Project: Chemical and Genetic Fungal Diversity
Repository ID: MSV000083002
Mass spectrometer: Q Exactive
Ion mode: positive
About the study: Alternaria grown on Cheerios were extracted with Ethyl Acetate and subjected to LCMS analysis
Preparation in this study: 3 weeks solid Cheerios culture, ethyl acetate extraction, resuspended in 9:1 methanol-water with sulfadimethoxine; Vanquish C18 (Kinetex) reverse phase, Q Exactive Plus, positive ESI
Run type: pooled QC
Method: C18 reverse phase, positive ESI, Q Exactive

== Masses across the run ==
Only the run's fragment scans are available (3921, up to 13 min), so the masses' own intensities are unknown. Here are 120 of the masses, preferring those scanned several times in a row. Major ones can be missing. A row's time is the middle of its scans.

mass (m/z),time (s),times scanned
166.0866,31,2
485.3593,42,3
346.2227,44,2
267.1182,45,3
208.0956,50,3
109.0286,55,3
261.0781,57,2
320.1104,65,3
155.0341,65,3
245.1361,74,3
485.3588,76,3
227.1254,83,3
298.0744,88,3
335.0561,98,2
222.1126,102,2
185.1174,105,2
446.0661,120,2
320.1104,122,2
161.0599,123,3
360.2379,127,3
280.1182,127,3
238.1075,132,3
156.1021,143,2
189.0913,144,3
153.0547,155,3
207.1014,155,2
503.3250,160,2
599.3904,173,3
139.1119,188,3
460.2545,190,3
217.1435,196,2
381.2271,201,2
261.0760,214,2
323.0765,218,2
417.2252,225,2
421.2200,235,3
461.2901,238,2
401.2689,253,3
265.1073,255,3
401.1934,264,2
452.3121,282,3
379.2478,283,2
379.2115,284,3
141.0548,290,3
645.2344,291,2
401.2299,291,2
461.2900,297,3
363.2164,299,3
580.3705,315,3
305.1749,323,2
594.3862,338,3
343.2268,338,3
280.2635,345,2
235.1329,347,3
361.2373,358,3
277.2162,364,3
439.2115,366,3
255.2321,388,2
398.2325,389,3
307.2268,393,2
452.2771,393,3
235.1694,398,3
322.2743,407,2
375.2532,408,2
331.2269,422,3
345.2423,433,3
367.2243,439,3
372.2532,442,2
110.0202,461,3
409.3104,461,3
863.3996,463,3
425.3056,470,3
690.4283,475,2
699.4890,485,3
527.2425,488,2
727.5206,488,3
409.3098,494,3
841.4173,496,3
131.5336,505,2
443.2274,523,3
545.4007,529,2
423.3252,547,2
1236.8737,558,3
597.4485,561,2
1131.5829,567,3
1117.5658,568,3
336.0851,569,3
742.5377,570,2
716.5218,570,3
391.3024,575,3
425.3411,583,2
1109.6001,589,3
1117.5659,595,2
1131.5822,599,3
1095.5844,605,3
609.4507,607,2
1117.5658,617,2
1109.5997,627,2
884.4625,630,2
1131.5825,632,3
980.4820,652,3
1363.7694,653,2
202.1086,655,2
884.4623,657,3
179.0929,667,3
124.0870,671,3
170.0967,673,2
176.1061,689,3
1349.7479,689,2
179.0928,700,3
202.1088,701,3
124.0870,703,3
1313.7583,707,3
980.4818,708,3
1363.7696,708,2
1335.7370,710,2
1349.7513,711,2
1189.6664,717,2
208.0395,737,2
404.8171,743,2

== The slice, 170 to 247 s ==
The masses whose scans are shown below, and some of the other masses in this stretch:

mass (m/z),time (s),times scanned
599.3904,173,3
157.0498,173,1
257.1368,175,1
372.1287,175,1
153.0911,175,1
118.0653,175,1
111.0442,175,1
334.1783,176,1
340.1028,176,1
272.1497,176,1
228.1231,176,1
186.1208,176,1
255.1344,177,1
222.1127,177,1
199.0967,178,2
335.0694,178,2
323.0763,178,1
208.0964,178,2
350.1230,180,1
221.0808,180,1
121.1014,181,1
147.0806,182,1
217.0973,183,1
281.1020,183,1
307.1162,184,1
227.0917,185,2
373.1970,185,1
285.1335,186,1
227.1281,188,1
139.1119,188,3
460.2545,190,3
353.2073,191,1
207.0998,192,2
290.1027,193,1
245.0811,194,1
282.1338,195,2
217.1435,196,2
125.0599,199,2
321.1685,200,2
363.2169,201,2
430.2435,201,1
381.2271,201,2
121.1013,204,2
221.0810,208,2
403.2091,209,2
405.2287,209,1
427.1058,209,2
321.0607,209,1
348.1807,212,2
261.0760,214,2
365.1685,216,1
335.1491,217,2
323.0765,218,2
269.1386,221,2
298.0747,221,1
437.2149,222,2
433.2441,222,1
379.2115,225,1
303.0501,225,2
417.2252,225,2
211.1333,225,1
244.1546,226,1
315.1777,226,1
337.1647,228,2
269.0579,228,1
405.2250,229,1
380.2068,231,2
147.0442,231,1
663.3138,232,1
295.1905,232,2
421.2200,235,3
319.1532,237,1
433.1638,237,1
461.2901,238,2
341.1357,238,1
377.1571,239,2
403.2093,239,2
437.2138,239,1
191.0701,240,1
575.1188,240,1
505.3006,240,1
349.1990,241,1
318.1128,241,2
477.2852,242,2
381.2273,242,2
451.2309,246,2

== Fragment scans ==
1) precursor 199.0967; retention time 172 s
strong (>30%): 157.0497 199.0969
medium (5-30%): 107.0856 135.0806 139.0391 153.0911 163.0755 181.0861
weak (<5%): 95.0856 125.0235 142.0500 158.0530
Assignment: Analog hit: Frequentin | CCCC=CC=CC1CC(O)C(O)C(=O)C1C=O | [M+H]+ | delta -54.0470 | -C4H6. 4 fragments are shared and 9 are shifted. Likely C10H14O4, observed as [M+H]+. The scaffold is a hypothesis.
Fragment ions:
199.0969 = C10H15O4+ (precursor)
181.0861 = C10H13O3+ (H2O lost)
163.0755 = C10H11O2+ (2 H2O lost)
157.0497 = C7H9O4+ (C3H6 lost)
153.0911 = C9H13O2+ (CH2O2 lost)
139.0391 = C7H7O3+ (C3H8O lost)
135.0806 = C9H11O+ (CH2O2 + H2O lost)
107.0856 = C8H11+ (C2H4O4 lost)

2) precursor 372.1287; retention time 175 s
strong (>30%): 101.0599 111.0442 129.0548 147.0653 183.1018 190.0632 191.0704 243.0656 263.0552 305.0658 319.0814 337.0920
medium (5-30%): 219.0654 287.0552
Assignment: Ion formula C16H22NO9+; adduct and structure open. (p = 0.99).
Fragment ions:
337.0920 = C16H17O8+ (H2O + NH3 lost)
319.0814 = C16H15O7+ (2 H2O + NH3 lost)
305.0658 = C15H13O7+
287.0552 = C15H11O6+
263.0552 = C13H11O6+
243.0656 = C14H11O4+
219.0654 = C12H11O4+
191.0704 = C11H11O3+
190.0632 = C11H10O3+•
183.1018 = C10H15O3+
147.0653 = C6H11O4+
129.0548 = C6H9O3+
111.0442 = C6H7O2+
101.0599 = C5H9O2+

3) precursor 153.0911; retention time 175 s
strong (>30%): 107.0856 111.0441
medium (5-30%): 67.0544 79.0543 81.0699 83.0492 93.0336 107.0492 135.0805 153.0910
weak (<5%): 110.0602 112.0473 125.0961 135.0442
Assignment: Ion formula C9H13O2+; adduct and structure open. (p = 1.00).
Fragment ions:
153.0910 = C9H13O2+ (precursor)
135.0805 = C9H11O+ (H2O lost)
111.0441 = C6H7O2+ (C3H6 lost)
107.0856 = C8H11+ (CH2O2 lost)
107.0492 = C7H7O+ (C2H6O lost)
93.0336 = C6H5O+ (C3H8O lost)
83.0492 = C5H7O+ (C4H6O lost)
81.0699 = C6H9+ (C3H4O2 lost)
79.0543 = C6H7+ (C3H6O2 lost)
67.0544 = C5H7+ (C4H6O2 lost)

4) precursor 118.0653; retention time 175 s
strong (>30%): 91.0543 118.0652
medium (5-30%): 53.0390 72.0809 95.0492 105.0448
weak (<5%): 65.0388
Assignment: Ion formula C8H8N+; adduct and structure open. (p = 1.00).
Fragment ions:
118.0652 = C8H8N+ (precursor)
91.0543 = C7H7+ (HCN lost)
53.0390 = C4H5+ (C4H3N lost)

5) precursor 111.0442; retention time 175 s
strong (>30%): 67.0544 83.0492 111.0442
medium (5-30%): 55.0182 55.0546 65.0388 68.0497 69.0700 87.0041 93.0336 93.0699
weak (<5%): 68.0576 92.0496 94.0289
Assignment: Ion formula C6H7O2+; adduct and structure open. (p = 1.00).
Fragment ions:
111.0442 = C6H7O2+ (precursor)
93.0336 = C6H5O+ (H2O lost)
83.0492 = C5H7O+ (CO lost)
67.0544 = C5H7+ (CO2 lost)
65.0388 = C5H5+ (CH2O2 lost)
55.0546 = C4H7+ (C2O2 lost)
55.0182 = C3H3O+ (C3H4O lost)

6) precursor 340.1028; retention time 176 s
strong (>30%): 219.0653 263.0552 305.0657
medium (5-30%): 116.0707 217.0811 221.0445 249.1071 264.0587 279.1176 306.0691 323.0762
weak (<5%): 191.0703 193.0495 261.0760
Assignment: Likely formula C15H14O8 ([M+NH4]+, ion C15H18NO8+). (p = 0.99).
Fragment ions:
323.0762 = C15H15O8+ (NH3 lost)
305.0657 = C15H13O7+ (H2O + NH3 lost)
263.0552 = C13H11O6+ (C2H7NO2 lost)
221.0445 = C11H9O5+
219.0653 = C12H11O4+
193.0495 = C10H9O4+

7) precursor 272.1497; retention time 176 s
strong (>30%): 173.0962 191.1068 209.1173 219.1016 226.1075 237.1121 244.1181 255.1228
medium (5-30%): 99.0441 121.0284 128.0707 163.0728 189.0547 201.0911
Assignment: Ion formula C13H22NO5+; adduct and structure open. (p = 1.00).
Fragment ions:
255.1228 = C13H19O5+ (NH3 lost)
244.1181 = C11H18NO5+ (C2H4 lost)
237.1121 = C13H17O4+ (H2O + NH3 lost)
226.1075 = C11H16NO4+ (C2H6O lost)
219.1016 = C13H15O3+ (2 H2O + NH3 lost)
209.1173 = C12H17O3+ (CH5NO2 lost)
201.0911 = C13H13O2+
191.1068 = C12H15O2+
173.0962 = C12H13O+
121.0284 = C7H5O2+
99.0441 = C5H7O2+

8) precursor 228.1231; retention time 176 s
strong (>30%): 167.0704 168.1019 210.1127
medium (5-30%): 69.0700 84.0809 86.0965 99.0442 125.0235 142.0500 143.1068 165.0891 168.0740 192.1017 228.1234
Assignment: Likely formula C11H17NO4 ([M+H]+, ion C11H18NO4+). (p = 0.81).
Fragment ions:
228.1234 = C11H18NO4+ (precursor)
210.1127 = C11H16NO3+ (H2O lost)
192.1017 = C11H14NO2+ (2 H2O lost)
168.1019 = C9H14NO2+ (C2H4O2 lost)
167.0704 = C9H11O3+ (C2H7NO lost)
143.1068 = C8H15O2+ (C3H3NO2 lost)
142.0500 = C6H8NO3+ (C5H10O lost)
125.0235 = C6H5O3+
99.0442 = C5H7O2+
86.0965 = C5H12N+
84.0809 = C5H10N+
69.0700 = C5H9+

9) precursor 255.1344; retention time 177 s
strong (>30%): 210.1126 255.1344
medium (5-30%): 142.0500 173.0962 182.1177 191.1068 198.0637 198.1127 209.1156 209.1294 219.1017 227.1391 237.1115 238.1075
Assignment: Likely formula C12H18N2O4 ([M+H]+, ion C12H19N2O4+). (p = 0.86).
Fragment ions:
255.1344 = C12H19N2O4+ (precursor)
238.1075 = C12H16NO4+ (NH3 lost)
227.1391 = C11H19N2O3+ (CO lost)
210.1126 = C11H16NO3+ (CH3NO lost)
209.1294 = C11H17N2O2+ (CH2O2 lost)
198.1127 = C10H16NO3+ (C2H3NO lost)
198.0637 = C8H10N2O4+•
182.1177 = C10H16NO2+ (C2H3NO2 lost)
142.0500 = C6H8NO3+

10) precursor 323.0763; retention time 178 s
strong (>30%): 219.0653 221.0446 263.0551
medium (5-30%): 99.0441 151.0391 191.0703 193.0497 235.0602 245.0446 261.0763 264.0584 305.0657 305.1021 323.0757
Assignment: Appears at about the same time as scan 6, and the two masses fit one molecule, C15H14O8, as [M+NH4]+ there and [M+H]+ here. The ion is then C15H15O8+.
Fragment ions:
323.0757 = C15H15O8+ (precursor)
305.0657 = C15H13O7+ (H2O lost)
263.0551 = C13H11O6+ (C2H4O2 lost)
261.0763 = C14H13O5+ (CH2O3 lost)
245.0446 = C13H9O5+ (C2H6O3 lost)
235.0602 = C12H11O5+ (C3H4O3 lost)
221.0446 = C11H9O5+
219.0653 = C12H11O4+
193.0497 = C10H9O4+
191.0703 = C11H11O3+
151.0391 = C8H7O3+
99.0441 = C5H7O2+

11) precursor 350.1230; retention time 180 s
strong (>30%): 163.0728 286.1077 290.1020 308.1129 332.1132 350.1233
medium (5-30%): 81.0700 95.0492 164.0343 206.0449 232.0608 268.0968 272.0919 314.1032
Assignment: Likely formula C17H19NO7 ([M+H]+, ion C17H20NO7+). (p = 0.90).
Fragment ions:
350.1233 = C17H20NO7+ (precursor)
332.1132 = C17H18NO6+ (H2O lost)
314.1032 = C17H16NO5+ (2 H2O lost)
308.1129 = C15H18NO6+ (C2H2O lost)
290.1020 = C15H16NO5+ (C2H4O2 lost)
286.1077 = C16H16NO4+ (CH2O2 + H2O lost)
272.0919 = C15H14NO4+ (C2H6O3 lost)
268.0968 = C16H14NO3+
232.0608 = C12H10NO4+
206.0449 = C10H8NO4+
164.0343 = C8H6NO3+
95.0492 = C6H7O+
81.0700 = C6H9+

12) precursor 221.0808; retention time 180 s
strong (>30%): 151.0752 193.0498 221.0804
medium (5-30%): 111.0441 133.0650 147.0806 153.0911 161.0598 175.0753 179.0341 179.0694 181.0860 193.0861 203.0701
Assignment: Ion formula C12H13O4+; adduct and structure open. (p = 0.99).
Fragment ions:
221.0804 = C12H13O4+ (precursor)
203.0701 = C12H11O3+ (H2O lost)
193.0861 = C11H13O3+ (CO lost)
193.0498 = C10H9O4+ (C2H4 lost)
179.0694 = C10H11O3+ (C2H2O lost)
179.0341 = C9H7O4+ (C3H6 lost)
175.0753 = C11H11O2+ (CH2O2 lost)
161.0598 = C10H9O2+ (C2H4O2 lost)
151.0752 = C9H11O2+ (C3H2O2 lost)
147.0806 = C10H11O+ (C2H2O3 lost)
133.0650 = C9H9O+ (C3H4O3 lost)
111.0441 = C6H7O2+

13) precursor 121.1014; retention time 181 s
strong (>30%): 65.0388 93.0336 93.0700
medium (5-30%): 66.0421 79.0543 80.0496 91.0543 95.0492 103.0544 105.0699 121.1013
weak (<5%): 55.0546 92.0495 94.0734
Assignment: Ion formula C9H13+; adduct and structure open. (p = 1.00).
Fragment ions:
121.1013 = C9H13+ (precursor)
105.0699 = C8H9+ (CH4 lost)
93.0700 = C7H9+ (C2H4 lost)
91.0543 = C7H7+ (C2H6 lost)
79.0543 = C6H7+ (C3H6 lost)
65.0388 = C5H5+ (C4H8 lost)
55.0546 = C4H7+ (C5H6 lost)

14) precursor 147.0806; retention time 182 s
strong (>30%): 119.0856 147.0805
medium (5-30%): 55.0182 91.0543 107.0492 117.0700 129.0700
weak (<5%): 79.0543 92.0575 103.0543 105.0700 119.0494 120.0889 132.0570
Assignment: Ion formula C10H11O+; adduct and structure open. (p = 1.00).
Fragment ions:
147.0805 = C10H11O+ (precursor)
132.0570 = C9H8O+•
129.0700 = C10H9+ (H2O lost)
119.0856 = C9H11+ (CO lost)
119.0494 = C8H7O+ (C2H4 lost)
117.0700 = C9H9+ (CH2O lost)
107.0492 = C7H7O+ (C3H4 lost)
105.0700 = C8H9+ (C2H2O lost)
103.0543 = C8H7+ (C2H4O lost)
91.0543 = C7H7+ (C3H4O lost)
79.0543 = C6H7+ (C4H4O lost)
55.0182 = C3H3O+ (C7H8 lost)

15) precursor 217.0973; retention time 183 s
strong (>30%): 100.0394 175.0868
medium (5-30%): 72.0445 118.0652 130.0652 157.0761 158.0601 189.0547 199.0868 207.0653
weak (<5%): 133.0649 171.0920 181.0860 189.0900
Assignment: Ion formula C12H13N2O2+; adduct and structure open. (p = 1.00). Class: Indoles and derivatives.
Fragment ions:
199.0868 = C12H11N2O+ (H2O lost)
175.0868 = C10H11N2O+ (C2H2O lost)
171.0920 = C11H11N2+ (CH2O2 lost)
158.0601 = C10H8NO+ (C2H5NO lost)
157.0761 = C10H9N2+ (C2H4O2 lost)
130.0652 = C9H8N+ (C3H5NO2 lost)
118.0652 = C8H8N+ (C4H5NO2 lost)
100.0394 = C4H6NO2+
72.0445 = C3H6NO+

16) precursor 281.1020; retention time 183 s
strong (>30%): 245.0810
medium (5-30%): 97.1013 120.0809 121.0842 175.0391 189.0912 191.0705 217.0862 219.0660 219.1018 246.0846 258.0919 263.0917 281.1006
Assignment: Likely formula C14H16O6 ([M+H]+, ion C14H17O6+). (p = 0.95).
Fragment ions:
281.1006 = C14H17O6+ (precursor)
263.0917 = C14H15O5+ (H2O lost)
245.0810 = C14H13O4+ (2 H2O lost)
219.1018 = C13H15O3+ (CH2O3 lost)
219.0660 = C12H11O4+ (C2H6O2 lost)
217.0862 = C13H13O3+ (CH2O2 + H2O lost)
191.0705 = C11H11O3+ (C3H6O3 lost)
189.0912 = C12H13O2+ (C2H4O4 lost)
175.0391 = C10H7O3+
97.1013 = C7H13+

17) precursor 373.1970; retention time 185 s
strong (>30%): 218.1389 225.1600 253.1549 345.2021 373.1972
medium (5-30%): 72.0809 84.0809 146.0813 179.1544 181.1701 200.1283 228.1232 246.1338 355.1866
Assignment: Likely formula C17H28N2O7 ([M+H]+, ion C17H29N2O7+). (p = 0.85).
Fragment ions:
373.1972 = C17H29N2O7+ (precursor)
355.1866 = C17H27N2O6+ (H2O lost)
345.2021 = C16H29N2O6+ (CO lost)
253.1549 = C13H21N2O3+
246.1338 = C11H20NO5+
228.1232 = C11H18NO4+
225.1600 = C12H21N2O2+
218.1389 = C10H20NO4+
200.1283 = C10H18NO3+
181.1701 = C11H21N2+
179.1544 = C11H19N2+
146.0813 = C6H12NO3+
84.0809 = C5H10N+
72.0809 = C4H10N+

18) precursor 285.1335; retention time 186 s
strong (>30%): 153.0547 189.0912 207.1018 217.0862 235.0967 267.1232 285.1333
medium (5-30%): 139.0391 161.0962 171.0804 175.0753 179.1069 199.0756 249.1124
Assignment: Likely formula C14H20O6 ([M+H]+, ion C14H21O6+). (p = 0.97).
Fragment ions:
285.1333 = C14H21O6+ (precursor)
267.1232 = C14H19O5+ (H2O lost)
249.1124 = C14H17O4+ (2 H2O lost)
235.0967 = C13H15O4+
217.0862 = C13H13O3+
207.1018 = C12H15O3+ (C2H6O3 lost)
199.0756 = C13H11O2+
189.0912 = C12H13O2+
179.1069 = C11H15O2+
175.0753 = C11H11O2+
171.0804 = C12H11O+
161.0962 = C11H13O+
153.0547 = C8H9O3+
139.0391 = C7H7O3+

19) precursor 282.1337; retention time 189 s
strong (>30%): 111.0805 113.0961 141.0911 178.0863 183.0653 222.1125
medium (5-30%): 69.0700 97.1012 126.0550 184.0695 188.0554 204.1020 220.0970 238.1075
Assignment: Likely formula C14H19NO5 ([M+H]+, ion C14H20NO5+). (p = 0.93).
Fragment ions:
238.1075 = C12H16NO4+ (C2H4O lost)
222.1125 = C12H16NO3+ (C2H4O2 lost)
220.0970 = C12H14NO3+ (C2H6O2 lost)
204.1020 = C12H14NO2+ (C2H6O3 lost)
188.0554 = C7H10NO5+ (C7H10 lost)
183.0653 = C9H11O4+ (C5H9NO lost)
178.0863 = C10H12NO2+
141.0911 = C8H13O2+
126.0550 = C6H8NO2+
113.0961 = C7H13O+
111.0805 = C7H11O+
97.1012 = C7H13+
69.0700 = C5H9+

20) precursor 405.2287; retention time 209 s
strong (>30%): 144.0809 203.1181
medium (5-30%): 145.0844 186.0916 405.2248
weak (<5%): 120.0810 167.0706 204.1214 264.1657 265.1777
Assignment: Ion formula C24H29N4O2+; adduct and structure open. (p = 0.99). Class: Indoles and derivatives.
Fragment ions:
405.2248 = C24H29N4O2+ (precursor)
203.1181 = C12H15N2O+
186.0916 = C12H12NO+
144.0809 = C10H10N+

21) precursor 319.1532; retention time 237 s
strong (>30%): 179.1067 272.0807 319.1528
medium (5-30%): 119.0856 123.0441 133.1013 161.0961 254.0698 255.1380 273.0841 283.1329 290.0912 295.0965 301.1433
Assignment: Ion formula C18H23O5+; adduct and structure open.

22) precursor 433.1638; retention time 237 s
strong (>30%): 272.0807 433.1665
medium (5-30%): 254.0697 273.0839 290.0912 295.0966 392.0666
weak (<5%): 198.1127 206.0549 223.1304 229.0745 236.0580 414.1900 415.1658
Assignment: Ranked ion formulas (unconfirmed): C18H29N2O8S+ 0.15.

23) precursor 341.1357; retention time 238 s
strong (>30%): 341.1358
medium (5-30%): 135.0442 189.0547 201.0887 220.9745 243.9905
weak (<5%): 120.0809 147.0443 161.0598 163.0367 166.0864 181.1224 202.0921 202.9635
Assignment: Ion formula C18H22NaO5+; adduct and structure open. Another ion of the same compound would help confirm this. (p = 0.97).
Fragment ions:
341.1358 = C18H22NaO5+ (precursor)
201.0887 = C11H14NaO2+
189.0547 = C11H9O3+
181.1224 = C11H17O2+
163.0367 = C7H8NaO3+
161.0598 = C10H9O2+
147.0443 = C9H7O2+
135.0442 = C8H7O2+

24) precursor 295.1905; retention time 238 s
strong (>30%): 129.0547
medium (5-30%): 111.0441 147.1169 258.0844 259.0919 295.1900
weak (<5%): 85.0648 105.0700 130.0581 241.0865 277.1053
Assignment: Likely formula C17H26O4 ([M+H]+, ion C17H27O4+). (p = 0.83).
Fragment ions:
295.1900 = C17H27O4+ (precursor)
147.1169 = C11H15+
129.0547 = C6H9O3+
111.0441 = C6H7O2+
105.0700 = C8H9+

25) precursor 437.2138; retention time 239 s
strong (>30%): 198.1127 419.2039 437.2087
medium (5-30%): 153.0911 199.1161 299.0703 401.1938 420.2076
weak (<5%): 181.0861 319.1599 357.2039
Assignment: Tentative composition C21H34NaO8+. Some main peaks are unassigned, so the spectrum may be mixed.

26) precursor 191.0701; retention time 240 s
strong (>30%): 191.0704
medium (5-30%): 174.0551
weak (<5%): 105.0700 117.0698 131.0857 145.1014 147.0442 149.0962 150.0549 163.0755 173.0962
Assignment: Tentative composition C11H11O3+. A better scan would help confirm this.

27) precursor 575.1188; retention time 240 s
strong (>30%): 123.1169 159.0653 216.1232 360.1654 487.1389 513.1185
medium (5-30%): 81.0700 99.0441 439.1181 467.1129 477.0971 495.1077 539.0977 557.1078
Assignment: Precursor loses H2O to 557.1078, 2 H2O to 539.0977. Low-mass fragments fit 159.0653 C7H11O4+, 123.1169 C9H15+, 99.0441 C5H7O2+, 81.0700 C6H9+. Ranked ion formulas (unconfirmed): C22H29N2O12P2+ 0.09.

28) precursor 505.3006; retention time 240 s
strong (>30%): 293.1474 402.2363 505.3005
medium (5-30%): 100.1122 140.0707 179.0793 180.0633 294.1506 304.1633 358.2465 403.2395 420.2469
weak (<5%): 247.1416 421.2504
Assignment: Likely formula C24H42N4O6 ([M+Na]+, ion C24H42N4NaO6+). (p = 0.84).
Fragment ions:
505.3005 = C24H42N4NaO6+ (precursor)
420.2469 = C20H35N3NaO5+ (C4H7NO lost)
402.2363 = C20H33N3NaO4+
358.2465 = C19H33N3NaO2+
304.1633 = C14H23N3NaO3+
293.1474 = C13H22N2NaO4+
180.0633 = C7H11NNaO3+
179.0793 = C7H12N2NaO2+
140.0707 = C7H10NO2+
100.1122 = C6H14N+
Ranked candidates for C24H42N4O6 [M+Na]+:
13% CCC(C)C(NC(=O)C1CCCN1C(C)=O)C(=O)N(C)C(C(=O)N(C)C(C)C(=O)O)C(C)CC (in silico)
87% not listed

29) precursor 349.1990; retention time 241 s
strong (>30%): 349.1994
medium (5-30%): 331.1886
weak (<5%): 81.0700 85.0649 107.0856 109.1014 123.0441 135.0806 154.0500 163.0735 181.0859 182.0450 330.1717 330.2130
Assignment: Tentative composition C18H30NaO5+. (p = 0.59).
Fragment ions:
349.1994 = C18H30NaO5+ (precursor)
331.1886 = C18H28NaO4+ (H2O lost)
181.0859 = C10H13O3+
163.0735 = C8H12NaO2+
135.0806 = C9H11O+
123.0441 = C7H7O2+
109.1014 = C8H13+
107.0856 = C8H11+
85.0649 = C5H9O+
81.0700 = C6H9+

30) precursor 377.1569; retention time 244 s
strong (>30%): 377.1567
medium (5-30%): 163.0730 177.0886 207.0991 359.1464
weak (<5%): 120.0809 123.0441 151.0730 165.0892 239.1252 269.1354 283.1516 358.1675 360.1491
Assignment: Precursor loses H2O to 359.1464. Ranked ion formulas (unconfirmed): C18H26NaO7+ 0.55. Top candidate: [M+Na]+ of C18H26O7. Under C18H26NaO7+: assigned ions: 359.1464 C18H24NaO6+, 269.1354 C12H22NaO5+, 239.1252 C11H20NaO4+, 207.0991 C10H16NaO3+, 177.0886 C9H14NaO2+, 165.0892 C8H14NaO2+, 163.0730 C8H12NaO2+, 151.0730 C7H12NaO2+, 123.0441 C7H7O2+.

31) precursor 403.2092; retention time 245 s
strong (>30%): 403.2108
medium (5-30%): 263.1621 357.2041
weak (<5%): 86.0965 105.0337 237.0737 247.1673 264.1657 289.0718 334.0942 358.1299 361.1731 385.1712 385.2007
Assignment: Likely formula C21H32O6 ([M+Na]+, ion C21H32NaO6+). (p = 0.93).
Fragment ions:
403.2108 = C21H32NaO6+ (precursor)
357.2041 = C20H30NaO4+ (CH2O2 lost)
263.1621 = C14H24NaO3+
247.1673 = C14H24NaO2+
237.0737 = C10H14NaO5+
105.0337 = C7H5O+

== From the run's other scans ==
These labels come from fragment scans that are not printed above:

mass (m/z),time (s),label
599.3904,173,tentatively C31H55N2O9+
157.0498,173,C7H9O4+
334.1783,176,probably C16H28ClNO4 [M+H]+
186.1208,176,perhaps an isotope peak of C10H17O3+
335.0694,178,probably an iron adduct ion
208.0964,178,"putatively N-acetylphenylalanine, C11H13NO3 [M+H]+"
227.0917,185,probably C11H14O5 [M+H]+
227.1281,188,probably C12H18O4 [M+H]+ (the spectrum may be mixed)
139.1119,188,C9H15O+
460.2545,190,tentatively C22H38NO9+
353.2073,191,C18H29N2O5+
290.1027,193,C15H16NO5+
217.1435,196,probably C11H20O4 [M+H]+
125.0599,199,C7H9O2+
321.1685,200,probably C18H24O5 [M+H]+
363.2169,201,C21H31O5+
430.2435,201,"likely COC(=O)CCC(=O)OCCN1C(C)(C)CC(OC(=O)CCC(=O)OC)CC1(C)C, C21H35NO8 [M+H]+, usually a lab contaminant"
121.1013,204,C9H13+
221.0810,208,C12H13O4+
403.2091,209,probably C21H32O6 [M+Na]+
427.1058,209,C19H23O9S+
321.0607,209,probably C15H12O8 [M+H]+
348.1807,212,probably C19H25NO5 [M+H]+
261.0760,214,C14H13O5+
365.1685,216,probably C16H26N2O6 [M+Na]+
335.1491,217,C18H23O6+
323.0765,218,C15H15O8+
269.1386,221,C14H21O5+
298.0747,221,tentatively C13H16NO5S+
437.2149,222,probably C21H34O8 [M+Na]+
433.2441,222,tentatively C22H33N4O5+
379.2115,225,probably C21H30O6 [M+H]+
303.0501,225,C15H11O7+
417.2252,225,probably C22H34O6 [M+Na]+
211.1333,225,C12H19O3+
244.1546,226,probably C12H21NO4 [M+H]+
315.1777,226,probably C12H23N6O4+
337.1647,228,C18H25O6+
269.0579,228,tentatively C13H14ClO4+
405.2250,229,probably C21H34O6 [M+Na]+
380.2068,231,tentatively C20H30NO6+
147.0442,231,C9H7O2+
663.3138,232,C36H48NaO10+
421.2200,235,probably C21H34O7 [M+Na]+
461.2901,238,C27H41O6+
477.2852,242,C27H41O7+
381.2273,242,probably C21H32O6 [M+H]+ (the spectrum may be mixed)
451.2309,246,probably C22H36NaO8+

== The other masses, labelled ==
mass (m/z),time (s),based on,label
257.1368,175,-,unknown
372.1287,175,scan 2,C16H22NO9+
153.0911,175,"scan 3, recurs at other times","C9H13O2+ (perhaps background, or a peak's tail)"
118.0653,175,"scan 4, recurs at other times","C8H8N+ (perhaps background, or a peak's tail)"
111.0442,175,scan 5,C6H7O2+
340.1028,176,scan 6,probably C15H14O8 [M+NH4]+
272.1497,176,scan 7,C13H22NO5+
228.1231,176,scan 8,probably C11H17NO4 [M+H]+
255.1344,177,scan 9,probably C12H18N2O4 [M+H]+
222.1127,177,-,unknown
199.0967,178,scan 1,probably C10H14O4 [M+H]+
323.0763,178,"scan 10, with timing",probably [M+H]+ of the molecule that gives 340.1028 (C15H14O8)
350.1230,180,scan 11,probably C17H19NO7 [M+H]+
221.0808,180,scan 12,C12H13O4+
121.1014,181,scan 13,C9H13+
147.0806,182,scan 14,C10H11O+
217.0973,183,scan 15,C12H13N2O2+
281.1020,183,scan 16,probably C14H16O6 [M+H]+
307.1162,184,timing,probably [M+Na]+ of the molecule that gives 285.1335 (C14H20O6)
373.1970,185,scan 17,probably C17H28N2O7 [M+H]+
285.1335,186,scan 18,probably C14H20O6 [M+H]+
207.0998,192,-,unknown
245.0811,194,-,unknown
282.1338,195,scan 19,probably C14H19NO5 [M+H]+
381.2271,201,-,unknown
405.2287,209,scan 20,C24H29N4O2+
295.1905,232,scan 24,probably C17H26O4 [M+H]+
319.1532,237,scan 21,probably C18H23O5+
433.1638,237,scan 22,unknown
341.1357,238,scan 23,probably C18H22NaO5+
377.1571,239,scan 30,unknown
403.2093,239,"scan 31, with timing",probably [M+Na]+ of the molecule that gives 381.2273 (C21H32O6)
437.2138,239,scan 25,tentatively C21H34NaO8+ (the spectrum may be mixed)
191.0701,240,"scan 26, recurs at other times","tentatively C11H11O3+ (perhaps background, or a peak's tail)"
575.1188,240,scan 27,unknown
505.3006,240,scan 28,probably C24H42N4O6 [M+Na]+
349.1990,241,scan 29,tentatively C18H30NaO5+
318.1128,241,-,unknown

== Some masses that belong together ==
- At 176 s, 2 masses probably come from one molecule, C15H14O8: 340.1028 [M+NH4]+ and 323.0763 [M+H]+.
- At 186 s, 2 masses probably come from one molecule, C14H20O6: 285.1335 [M+H]+ and 307.1162 [M+Na]+.
- At 242 s, 2 masses probably come from one molecule, C21H32O6: 381.2273 [M+H]+ and 403.2093 [M+Na]+.